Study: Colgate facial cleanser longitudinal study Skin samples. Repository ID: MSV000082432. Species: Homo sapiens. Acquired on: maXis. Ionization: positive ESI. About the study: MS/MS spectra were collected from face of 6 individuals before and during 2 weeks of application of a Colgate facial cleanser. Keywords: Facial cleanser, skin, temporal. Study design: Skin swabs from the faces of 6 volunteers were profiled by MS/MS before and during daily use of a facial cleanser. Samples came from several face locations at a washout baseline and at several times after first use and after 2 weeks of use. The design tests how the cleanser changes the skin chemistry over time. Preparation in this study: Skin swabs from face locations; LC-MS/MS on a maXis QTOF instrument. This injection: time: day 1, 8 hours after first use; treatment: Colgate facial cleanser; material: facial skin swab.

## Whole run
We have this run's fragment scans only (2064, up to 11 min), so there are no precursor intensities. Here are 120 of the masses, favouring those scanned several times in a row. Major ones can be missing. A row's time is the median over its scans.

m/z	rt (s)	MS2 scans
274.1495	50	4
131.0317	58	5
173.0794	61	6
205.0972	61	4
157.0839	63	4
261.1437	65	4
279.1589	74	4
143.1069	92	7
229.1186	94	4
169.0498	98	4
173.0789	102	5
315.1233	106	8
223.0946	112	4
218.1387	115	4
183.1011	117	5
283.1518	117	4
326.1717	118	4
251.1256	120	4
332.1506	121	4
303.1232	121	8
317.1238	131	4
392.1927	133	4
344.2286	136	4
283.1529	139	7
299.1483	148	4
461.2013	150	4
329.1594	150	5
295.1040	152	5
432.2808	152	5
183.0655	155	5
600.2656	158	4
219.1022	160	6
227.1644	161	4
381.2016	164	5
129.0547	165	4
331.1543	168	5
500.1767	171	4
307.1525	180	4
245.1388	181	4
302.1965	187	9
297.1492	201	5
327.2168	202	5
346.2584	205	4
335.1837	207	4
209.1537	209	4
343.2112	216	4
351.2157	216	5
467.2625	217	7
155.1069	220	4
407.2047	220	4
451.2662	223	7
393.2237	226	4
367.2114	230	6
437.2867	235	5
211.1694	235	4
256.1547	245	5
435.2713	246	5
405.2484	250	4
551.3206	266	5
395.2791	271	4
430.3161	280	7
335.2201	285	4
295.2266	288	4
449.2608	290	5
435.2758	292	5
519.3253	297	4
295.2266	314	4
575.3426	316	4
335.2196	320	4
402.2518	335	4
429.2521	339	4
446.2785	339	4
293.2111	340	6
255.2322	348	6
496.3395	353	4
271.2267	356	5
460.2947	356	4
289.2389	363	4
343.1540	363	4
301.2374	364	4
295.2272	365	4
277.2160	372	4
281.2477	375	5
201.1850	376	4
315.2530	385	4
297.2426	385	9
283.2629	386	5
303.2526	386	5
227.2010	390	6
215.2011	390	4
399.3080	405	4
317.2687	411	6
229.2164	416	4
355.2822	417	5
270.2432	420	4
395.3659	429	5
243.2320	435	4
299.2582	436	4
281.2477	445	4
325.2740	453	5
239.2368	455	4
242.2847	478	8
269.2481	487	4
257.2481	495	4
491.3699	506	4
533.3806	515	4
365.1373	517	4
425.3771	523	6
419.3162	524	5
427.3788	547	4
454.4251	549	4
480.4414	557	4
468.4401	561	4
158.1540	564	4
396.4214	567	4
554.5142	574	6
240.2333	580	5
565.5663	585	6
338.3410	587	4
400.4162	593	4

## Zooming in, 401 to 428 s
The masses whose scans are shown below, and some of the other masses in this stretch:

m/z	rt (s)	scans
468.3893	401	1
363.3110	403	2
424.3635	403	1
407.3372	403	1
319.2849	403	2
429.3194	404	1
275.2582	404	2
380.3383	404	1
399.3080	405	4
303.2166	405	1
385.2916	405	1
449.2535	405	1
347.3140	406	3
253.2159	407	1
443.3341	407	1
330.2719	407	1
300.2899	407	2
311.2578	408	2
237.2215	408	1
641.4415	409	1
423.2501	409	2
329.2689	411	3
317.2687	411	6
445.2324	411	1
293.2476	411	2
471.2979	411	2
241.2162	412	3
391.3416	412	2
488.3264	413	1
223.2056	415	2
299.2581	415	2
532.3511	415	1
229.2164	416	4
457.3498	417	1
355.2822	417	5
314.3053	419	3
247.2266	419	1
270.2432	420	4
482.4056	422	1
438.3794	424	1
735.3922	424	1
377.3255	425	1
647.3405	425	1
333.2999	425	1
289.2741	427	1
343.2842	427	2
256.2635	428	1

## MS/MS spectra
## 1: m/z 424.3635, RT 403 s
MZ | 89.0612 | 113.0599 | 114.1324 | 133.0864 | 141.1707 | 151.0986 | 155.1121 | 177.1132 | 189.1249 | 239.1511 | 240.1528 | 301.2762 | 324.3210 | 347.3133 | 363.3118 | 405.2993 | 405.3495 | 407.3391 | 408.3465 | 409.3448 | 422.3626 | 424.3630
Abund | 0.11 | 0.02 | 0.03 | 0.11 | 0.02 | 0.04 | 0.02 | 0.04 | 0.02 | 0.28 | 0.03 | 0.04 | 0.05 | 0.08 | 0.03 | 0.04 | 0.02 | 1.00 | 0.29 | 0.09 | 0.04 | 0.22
The ion is C22H50NO6+. Another ion of the same compound would help confirm this. (p = 0.93).
Annotated peaks: 347.3133 C20H43O4+ loss of C2H7NO2; 407.3391 C22H47O6+ loss of NH3; 424.3630 precursor

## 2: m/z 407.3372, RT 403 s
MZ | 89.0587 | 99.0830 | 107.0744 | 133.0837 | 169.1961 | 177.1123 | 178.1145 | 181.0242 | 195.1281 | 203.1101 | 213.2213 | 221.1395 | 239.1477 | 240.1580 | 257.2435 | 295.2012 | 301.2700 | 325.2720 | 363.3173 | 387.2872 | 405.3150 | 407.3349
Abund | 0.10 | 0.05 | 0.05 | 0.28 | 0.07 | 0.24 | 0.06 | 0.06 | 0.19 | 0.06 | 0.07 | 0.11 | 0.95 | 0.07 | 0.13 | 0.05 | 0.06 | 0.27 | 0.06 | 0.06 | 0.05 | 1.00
Likely formula C22H46O6 ([M+H]+, ion C22H47O6+). (p = 0.91). Class: Organooxygen compounds.
Annotated peaks: 169.1961 C12H25+; 213.2213 C14H29O+; 239.1477 C10H23O6+; 325.2720 C20H37O3+; 407.3349 precursor

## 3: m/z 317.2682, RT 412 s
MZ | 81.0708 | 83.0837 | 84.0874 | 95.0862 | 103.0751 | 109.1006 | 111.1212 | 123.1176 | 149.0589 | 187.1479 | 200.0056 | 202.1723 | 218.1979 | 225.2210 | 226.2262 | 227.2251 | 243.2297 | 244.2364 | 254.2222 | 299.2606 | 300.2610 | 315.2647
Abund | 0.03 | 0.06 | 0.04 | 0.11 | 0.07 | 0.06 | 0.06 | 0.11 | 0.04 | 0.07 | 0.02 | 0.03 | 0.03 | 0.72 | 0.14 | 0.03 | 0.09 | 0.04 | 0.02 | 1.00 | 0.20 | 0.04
The ion is C18H37O4+. This scan alone may not settle the call.

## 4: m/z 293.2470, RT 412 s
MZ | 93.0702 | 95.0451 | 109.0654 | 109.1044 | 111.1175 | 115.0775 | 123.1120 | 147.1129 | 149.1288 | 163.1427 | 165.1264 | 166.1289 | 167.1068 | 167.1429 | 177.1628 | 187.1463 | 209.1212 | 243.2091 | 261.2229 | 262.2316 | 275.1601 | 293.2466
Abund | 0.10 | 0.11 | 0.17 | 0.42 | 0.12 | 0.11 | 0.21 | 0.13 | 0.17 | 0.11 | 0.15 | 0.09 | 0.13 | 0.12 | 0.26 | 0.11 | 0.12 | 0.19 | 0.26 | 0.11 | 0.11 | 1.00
The ion is C19H33O2+.

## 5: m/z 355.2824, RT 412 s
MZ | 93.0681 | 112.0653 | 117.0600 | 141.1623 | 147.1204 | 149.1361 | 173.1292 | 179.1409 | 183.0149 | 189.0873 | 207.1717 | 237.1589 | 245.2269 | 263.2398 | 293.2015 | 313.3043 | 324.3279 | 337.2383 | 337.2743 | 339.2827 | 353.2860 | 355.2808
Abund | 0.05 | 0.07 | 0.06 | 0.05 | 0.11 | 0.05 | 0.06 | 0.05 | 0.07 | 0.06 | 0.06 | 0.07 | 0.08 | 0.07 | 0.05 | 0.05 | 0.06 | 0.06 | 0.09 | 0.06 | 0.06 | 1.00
Tentative composition C21H39O4+.

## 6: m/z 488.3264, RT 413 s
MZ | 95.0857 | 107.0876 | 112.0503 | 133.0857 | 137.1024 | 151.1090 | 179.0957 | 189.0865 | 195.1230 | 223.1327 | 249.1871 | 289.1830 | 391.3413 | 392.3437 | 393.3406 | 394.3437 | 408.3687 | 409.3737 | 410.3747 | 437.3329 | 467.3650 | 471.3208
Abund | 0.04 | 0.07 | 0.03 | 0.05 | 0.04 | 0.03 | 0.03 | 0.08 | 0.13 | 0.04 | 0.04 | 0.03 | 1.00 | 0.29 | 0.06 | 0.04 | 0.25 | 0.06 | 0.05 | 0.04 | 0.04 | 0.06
[M+NH4]+ of C22H46O8S; a weak lead is CCCCCCCCCCCCCCOCCOCCOCCOCCOS(=O)(=O)O or something close to it. (p = 0.58).
Annotated peaks: 95.0857 C7H11+; 133.0857 C6H13O3+; 195.1230 C8H19O5+; 223.1327 C13H19O3+; 249.1871 C13H29O2S+; 391.3413 C22H47O5+ loss of H3NO3S

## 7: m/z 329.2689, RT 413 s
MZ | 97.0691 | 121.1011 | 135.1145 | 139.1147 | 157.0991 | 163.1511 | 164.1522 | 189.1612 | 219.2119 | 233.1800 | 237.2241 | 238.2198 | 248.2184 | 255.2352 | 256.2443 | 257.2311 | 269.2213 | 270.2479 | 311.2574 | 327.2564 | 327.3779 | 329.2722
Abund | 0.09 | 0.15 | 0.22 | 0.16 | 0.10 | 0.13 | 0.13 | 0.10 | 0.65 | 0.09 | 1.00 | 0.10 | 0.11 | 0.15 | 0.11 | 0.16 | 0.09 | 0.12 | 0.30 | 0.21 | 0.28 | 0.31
The ion is C19H37O4+. Some main peaks are unassigned, so the spectrum may be mixed.

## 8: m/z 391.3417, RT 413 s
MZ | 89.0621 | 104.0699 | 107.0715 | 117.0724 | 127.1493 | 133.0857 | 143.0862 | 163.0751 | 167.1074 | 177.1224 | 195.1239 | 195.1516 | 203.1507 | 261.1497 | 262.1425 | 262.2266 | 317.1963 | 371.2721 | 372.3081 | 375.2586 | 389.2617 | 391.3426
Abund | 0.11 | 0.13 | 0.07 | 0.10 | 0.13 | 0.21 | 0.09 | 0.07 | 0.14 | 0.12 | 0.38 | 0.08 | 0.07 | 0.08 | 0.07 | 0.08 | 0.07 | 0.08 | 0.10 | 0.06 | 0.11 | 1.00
Tentative composition C22H47O5+. This scan alone may not settle the call.

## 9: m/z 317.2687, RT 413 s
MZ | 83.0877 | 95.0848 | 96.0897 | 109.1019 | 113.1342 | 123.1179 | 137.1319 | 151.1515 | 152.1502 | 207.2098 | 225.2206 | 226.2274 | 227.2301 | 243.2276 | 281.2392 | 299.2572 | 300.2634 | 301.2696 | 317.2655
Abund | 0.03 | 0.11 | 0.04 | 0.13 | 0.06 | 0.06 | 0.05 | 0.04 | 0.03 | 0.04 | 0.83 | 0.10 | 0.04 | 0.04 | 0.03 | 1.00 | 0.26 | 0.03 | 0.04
Likely the lipid MG 15:0 (C18H36O4, [M+H]+). (p = 0.80).
Annotated peaks: 95.0848 C7H11+; 109.1019 C8H13+; 123.1179 C9H15+; 137.1319 C10H17+; 225.2206 C15H29O+ loss of C3H8O3; 299.2572 C18H35O3+ loss of H2O

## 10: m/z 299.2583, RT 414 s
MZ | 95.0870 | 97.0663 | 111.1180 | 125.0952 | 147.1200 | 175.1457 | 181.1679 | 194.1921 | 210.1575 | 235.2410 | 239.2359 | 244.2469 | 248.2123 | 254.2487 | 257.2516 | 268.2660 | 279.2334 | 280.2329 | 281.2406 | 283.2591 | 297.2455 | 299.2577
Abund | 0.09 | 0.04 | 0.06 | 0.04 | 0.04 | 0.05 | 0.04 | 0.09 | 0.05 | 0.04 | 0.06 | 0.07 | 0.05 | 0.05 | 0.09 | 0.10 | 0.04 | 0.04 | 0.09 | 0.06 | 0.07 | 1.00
Tentative composition C18H35O3+.

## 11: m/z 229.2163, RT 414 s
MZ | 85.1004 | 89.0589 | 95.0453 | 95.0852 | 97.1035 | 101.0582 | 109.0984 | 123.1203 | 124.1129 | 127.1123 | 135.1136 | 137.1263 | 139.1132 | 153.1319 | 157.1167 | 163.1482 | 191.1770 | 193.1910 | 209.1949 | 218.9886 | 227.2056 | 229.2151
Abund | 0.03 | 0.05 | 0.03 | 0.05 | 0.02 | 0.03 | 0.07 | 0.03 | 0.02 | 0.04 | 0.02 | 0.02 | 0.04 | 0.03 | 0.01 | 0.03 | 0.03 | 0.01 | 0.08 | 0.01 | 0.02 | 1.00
The ion is C14H29O2+.

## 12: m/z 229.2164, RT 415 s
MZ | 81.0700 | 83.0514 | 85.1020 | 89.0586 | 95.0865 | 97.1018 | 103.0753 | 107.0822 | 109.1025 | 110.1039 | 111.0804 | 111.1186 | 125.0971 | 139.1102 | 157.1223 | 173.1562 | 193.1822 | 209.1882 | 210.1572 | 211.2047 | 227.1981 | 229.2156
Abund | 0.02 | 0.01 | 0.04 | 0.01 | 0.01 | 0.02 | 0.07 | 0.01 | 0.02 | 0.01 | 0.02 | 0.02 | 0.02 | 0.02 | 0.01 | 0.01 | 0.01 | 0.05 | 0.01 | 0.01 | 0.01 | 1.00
The ion is C14H29O2+.

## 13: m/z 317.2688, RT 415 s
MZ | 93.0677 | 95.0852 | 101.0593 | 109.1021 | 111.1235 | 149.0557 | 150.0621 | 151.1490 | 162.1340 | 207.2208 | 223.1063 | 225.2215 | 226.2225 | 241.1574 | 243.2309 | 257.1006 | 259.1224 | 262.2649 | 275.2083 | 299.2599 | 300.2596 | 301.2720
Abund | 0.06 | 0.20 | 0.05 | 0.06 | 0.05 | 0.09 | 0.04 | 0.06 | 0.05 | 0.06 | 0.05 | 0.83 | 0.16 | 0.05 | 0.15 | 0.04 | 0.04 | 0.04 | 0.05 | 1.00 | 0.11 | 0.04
Likely the lipid MG 15:0 (C18H36O4, [M+H]+). (p = 0.77).
Annotated peaks: 95.0852 C7H11+; 101.0593 C5H9O2+; 109.1021 C8H13+; 151.1490 C11H19+; 225.2215 C15H29O+ loss of C3H8O3; 243.2309 C15H31O2+ loss of C3H6O2; 299.2599 C18H35O3+ loss of H2O

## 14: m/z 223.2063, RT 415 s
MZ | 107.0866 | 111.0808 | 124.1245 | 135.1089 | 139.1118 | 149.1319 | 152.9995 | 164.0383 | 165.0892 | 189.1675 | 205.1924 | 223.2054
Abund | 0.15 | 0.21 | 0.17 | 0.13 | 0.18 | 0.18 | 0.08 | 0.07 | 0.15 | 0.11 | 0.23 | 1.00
Tentative composition C15H27O+. (p = 0.82).
Chance of each structure for C15H26O [M+H]+: Valeranone, CC(C)C1CCC2(C)CCCC(=O)C2(C)C1, p=0.20; 1,10-Di-epcubenol, CC1=CC2C(C(C)C)CCC(C)C2(O)CC1, p=0.08; Patchoulol, CC1CCC2(O)C(C)(C)C3CCC2(C)C1C3, p=0.03; none of these, p=0.69
Annotated peaks: 107.0866 C8H11+; 111.0808 C7H11O+; 139.1118 C9H15O+ loss of C6H12; 149.1319 C11H17+ loss of C4H10O; 223.2054 precursor

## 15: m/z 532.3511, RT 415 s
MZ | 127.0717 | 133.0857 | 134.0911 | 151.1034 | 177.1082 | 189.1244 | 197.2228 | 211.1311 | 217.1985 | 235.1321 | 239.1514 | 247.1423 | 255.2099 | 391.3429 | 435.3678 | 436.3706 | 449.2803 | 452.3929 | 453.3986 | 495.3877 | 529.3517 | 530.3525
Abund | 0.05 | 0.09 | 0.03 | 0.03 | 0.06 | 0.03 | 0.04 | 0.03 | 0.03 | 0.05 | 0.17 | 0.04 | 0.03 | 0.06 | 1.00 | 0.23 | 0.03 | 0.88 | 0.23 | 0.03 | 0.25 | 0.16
Likely formula C24H50O9S ([M+NH4]+, ion C24H54NO9S+).

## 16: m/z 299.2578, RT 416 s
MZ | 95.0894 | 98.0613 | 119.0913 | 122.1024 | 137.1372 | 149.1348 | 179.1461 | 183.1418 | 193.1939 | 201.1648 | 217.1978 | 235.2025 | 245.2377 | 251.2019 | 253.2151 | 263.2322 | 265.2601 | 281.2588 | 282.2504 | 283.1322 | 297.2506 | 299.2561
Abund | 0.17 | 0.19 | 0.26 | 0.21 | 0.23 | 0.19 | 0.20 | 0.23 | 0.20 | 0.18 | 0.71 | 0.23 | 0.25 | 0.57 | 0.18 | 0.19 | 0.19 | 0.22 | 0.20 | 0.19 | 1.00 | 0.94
Tentative composition C18H35O3+. Some main peaks are unassigned, so the spectrum may be mixed.

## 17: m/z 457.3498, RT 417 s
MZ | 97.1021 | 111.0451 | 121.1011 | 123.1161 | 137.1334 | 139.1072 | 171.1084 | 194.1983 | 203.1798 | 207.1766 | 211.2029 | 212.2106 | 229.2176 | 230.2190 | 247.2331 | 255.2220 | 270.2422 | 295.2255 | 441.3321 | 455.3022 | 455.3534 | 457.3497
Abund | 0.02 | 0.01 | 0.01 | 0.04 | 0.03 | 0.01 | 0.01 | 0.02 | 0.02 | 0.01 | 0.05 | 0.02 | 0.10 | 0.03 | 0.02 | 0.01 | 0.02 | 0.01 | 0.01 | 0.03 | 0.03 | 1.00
Tentative composition C24H50NaO6+. Another ion of the same compound would help confirm this.

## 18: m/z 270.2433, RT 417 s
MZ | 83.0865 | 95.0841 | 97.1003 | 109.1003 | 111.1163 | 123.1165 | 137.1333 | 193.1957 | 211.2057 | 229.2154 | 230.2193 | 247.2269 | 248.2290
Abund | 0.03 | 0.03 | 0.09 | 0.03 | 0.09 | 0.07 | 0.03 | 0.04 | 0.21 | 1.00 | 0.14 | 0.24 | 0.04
Tentative composition C16H32NO2+. (p = 0.84).
Annotated peaks: 97.1003 C7H13+; 111.1163 C8H15+; 123.1165 C9H15+; 193.1957 C14H25+ loss of C2H7NO2; 211.2057 C14H27O+ loss of C2H5NO; 229.2154 C14H29O2+ loss of C2H3N

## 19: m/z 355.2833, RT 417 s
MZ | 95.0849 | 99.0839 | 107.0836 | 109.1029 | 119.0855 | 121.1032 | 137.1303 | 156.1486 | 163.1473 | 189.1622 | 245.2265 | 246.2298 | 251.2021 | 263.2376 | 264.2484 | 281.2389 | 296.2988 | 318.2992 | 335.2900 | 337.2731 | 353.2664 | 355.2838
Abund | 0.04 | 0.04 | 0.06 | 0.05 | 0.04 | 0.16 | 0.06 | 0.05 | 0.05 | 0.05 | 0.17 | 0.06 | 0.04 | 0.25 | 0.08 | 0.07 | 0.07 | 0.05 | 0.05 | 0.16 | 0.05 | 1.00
Likely the lipid MG 18:2 (C21H38O4, [M+H]+).

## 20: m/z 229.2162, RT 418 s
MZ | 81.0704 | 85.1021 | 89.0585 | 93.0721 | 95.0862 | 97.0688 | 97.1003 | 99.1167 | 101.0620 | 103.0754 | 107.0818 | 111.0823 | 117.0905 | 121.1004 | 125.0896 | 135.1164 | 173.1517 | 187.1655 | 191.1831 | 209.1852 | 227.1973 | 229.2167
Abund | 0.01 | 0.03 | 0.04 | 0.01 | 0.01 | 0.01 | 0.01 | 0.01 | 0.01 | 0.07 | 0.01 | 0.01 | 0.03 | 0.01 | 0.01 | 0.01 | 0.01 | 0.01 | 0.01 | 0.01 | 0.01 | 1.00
Likely the lipid FA 14:0 (C14H28O2, [M+H]+). This scan alone may not settle the call. (p = 0.73).
Annotated peaks: 81.0704 C6H9+; 85.1021 C6H13+; 95.0862 C7H11+; 97.1003 C7H13+; 99.1167 C7H15+; 103.0754 C5H11O2+; 117.0905 C6H13O2+; 121.1004 C9H13+; 229.2167 precursor

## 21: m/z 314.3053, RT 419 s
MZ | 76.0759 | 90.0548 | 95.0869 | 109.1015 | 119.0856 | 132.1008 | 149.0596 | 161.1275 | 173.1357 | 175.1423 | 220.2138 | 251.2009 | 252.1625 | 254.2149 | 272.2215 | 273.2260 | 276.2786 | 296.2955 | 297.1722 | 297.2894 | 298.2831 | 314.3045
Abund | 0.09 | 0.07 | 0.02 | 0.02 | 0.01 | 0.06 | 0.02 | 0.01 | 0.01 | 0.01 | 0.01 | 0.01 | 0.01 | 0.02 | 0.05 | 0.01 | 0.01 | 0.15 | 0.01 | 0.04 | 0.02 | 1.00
Likely formula C19H39NO2 ([M+H]+, ion C19H40NO2+). This scan alone may not settle the call. (p = 0.81).
Annotated peaks: 76.0759 C3H10NO+; 90.0548 C3H8NO2+; 109.1015 C8H13+; 119.0856 C9H11+; 132.1008 C6H14NO2+; 296.2955 C19H38NO+ loss of H2O; 314.3045 precursor

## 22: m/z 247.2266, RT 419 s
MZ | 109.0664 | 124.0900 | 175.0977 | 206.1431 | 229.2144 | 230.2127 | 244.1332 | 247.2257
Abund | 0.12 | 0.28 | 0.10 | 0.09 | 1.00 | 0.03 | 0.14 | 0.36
Tentative composition C14H31O3+. This scan alone may not settle the call. (p = 0.87).
Annotated peaks: 229.2144 C14H29O2+ loss of H2O; 247.2257 precursor

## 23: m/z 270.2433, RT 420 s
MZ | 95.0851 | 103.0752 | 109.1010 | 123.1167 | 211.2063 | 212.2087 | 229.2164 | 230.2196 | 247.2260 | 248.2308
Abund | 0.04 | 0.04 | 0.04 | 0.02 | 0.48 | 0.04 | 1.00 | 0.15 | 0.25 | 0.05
Tentative composition C16H32NO2+. (p = 0.84).
Annotated peaks: 95.0851 C7H11+; 103.0752 C5H11O2+; 109.1010 C8H13+; 211.2063 C14H27O+ loss of C2H5NO; 229.2164 C14H29O2+ loss of C2H3N

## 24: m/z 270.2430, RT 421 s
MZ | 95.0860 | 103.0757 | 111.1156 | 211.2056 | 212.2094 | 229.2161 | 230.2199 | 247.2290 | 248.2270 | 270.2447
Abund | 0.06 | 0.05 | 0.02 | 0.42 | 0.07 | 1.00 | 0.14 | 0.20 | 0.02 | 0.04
Tentative composition C16H32NO2+. (p = 0.84).
Annotated peaks: 95.0860 C7H11+; 103.0757 C5H11O2+; 211.2056 C14H27O+ loss of C2H5NO; 229.2161 C14H29O2+ loss of C2H3N; 270.2447 precursor

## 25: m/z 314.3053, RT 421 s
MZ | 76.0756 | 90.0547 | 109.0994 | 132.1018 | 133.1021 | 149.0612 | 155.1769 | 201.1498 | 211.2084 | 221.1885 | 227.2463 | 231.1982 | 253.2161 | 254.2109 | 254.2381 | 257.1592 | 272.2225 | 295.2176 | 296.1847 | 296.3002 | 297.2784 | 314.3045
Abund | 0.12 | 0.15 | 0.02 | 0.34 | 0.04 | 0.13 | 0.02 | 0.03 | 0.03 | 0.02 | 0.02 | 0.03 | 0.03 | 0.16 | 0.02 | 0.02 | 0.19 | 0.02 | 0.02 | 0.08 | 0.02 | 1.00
Likely formula C19H39NO2 ([M+H]+, ion C19H40NO2+). (p = 0.87).
Annotated peaks: 76.0756 C3H10NO+; 90.0547 C3H8NO2+; 132.1018 C6H14NO2+; 133.1021 C10H13+; 297.2784 C19H37O2+ loss of NH3; 314.3045 precursor

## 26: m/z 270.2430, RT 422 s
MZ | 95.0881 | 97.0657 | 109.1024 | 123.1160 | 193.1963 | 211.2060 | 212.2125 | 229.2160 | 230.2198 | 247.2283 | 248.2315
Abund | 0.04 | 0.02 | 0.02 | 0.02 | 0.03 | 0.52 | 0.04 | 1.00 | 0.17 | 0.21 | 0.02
Tentative composition C16H32NO2+. (p = 0.84).
Annotated peaks: 211.2060 C14H27O+ loss of C2H5NO; 229.2160 C14H29O2+ loss of C2H3N

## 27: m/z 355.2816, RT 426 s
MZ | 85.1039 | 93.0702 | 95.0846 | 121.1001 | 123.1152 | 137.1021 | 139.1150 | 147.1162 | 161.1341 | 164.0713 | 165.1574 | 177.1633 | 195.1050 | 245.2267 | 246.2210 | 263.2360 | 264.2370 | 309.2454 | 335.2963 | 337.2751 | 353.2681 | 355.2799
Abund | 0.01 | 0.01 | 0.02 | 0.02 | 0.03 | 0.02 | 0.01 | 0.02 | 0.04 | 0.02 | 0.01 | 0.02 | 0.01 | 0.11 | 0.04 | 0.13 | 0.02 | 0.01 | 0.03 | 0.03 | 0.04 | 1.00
Likely formula C19H40O4 ([M+Na]+, ion C19H40NaO4+). Another ion of the same compound would help confirm this. (p = 0.76).
Annotated peaks: 93.0702 C7H9+; 95.0846 C7H11+; 121.1001 C9H13+; 147.1162 C11H15+; 177.1633 C13H21+; 245.2267 C18H29+; 355.2799 precursor

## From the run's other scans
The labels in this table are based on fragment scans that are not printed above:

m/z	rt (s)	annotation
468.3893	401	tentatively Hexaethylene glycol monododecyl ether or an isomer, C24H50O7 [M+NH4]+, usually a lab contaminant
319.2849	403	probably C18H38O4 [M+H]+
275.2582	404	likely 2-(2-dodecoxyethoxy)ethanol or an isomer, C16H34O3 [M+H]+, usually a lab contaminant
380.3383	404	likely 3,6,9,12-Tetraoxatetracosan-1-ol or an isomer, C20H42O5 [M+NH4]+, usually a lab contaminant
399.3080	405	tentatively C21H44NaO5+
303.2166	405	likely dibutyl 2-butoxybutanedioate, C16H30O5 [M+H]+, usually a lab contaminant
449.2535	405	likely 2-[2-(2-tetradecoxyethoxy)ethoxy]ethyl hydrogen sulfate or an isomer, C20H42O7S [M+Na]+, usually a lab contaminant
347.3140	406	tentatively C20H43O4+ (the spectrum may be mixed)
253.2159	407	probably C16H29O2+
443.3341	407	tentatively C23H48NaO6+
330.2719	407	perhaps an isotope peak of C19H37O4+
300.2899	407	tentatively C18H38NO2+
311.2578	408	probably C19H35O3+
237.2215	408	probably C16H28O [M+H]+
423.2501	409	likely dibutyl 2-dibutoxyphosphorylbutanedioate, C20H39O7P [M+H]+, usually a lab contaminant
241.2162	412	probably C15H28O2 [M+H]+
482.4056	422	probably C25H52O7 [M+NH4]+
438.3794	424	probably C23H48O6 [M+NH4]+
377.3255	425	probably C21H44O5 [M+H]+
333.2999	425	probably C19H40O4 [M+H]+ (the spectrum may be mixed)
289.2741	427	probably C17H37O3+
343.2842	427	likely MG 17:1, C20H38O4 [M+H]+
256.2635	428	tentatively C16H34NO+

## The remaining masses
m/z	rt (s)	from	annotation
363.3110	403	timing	probably [M+H]+ of the molecule that gives 380.3383 (likely 3,6,9,12-Tetraoxatetracosan-1-ol or an isomer), usually a lab contaminant
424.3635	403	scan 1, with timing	probably [M+NH4]+ of the molecule that gives 407.3372 (C22H46O6)
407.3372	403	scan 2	probably C22H46O6 [M+H]+
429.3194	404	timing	probably [M+Na]+ of the molecule that gives 407.3372 (C22H46O6)
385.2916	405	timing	probably [M+Na]+ of the molecule that gives 380.3383 (likely 3,6,9,12-Tetraoxatetracosan-1-ol or an isomer), usually a lab contaminant
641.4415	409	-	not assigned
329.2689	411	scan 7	probably C19H37O4+ (the spectrum may be mixed)
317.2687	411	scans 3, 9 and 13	likely MG 15:0, C18H36O4 [M+H]+
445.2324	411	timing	probably [M+Na]+ of the molecule that gives 423.2501 (likely dibutyl 2-dibutoxyphosphorylbutanedioate), usually a lab contaminant
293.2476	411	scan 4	probably C19H33O2+
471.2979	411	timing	probably [M+H]+ of the molecule that gives 488.3264 (tentatively CCCCCCCCCCCCCCOCCOCCOCCOCCOS(=O)(=O)O or an isomer), usually a lab contaminant
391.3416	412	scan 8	tentatively C22H47O5+
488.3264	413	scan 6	tentatively CCCCCCCCCCCCCCOCCOCCOCCOCCOS(=O)(=O)O or an isomer, C22H46O8S [M+NH4]+, usually a lab contaminant
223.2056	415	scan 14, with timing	probably [M+H-H2O]+ of the molecule that gives 241.2162 (C15H28O2)
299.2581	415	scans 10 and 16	tentatively C18H35O3+
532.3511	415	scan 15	probably C24H50O9S [M+NH4]+
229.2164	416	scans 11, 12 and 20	likely FA 14:0, C14H28O2 [M+H]+
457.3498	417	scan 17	tentatively C24H50NaO6+
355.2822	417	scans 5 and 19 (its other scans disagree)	likely MG 18:2, C21H38O4 [M+H]+
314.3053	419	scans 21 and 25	probably C19H39NO2 [M+H]+
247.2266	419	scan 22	tentatively C14H31O3+
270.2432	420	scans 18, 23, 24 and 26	tentatively C16H32NO2+
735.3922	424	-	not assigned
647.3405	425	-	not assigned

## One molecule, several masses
- At 403 s, 3 masses probably come from one molecule, C22H46O6: 407.3372 [M+H]+, 429.3194 [M+Na]+ and 424.3635 [M+NH4]+.
- At 404 s, 3 masses probably come from one molecule, likely 3,6,9,12-Tetraoxatetracosan-1-ol or an isomer (C20H42O5), usually a lab contaminant: 380.3383 [M+NH4]+, 363.3110 [M+H]+ and 385.2916 [M+Na]+.
- At 409 s, 2 masses probably come from one molecule, likely dibutyl 2-dibutoxyphosphorylbutanedioate (C20H39O7P), usually a lab contaminant: 423.2501 [M+H]+ and 445.2324 [M+Na]+.
- At 412 s, 2 masses probably come from one molecule, C15H28O2: 241.2162 [M+H]+ and 223.2056 [M+H-H2O]+.
- At 413 s, 2 masses probably come from one molecule, tentatively CCCCCCCCCCCCCCOCCOCCOCCOCCOS(=O)(=O)O or an isomer (C22H46O8S), usually a lab contaminant: 488.3264 [M+NH4]+ and 471.2979 [M+H]+.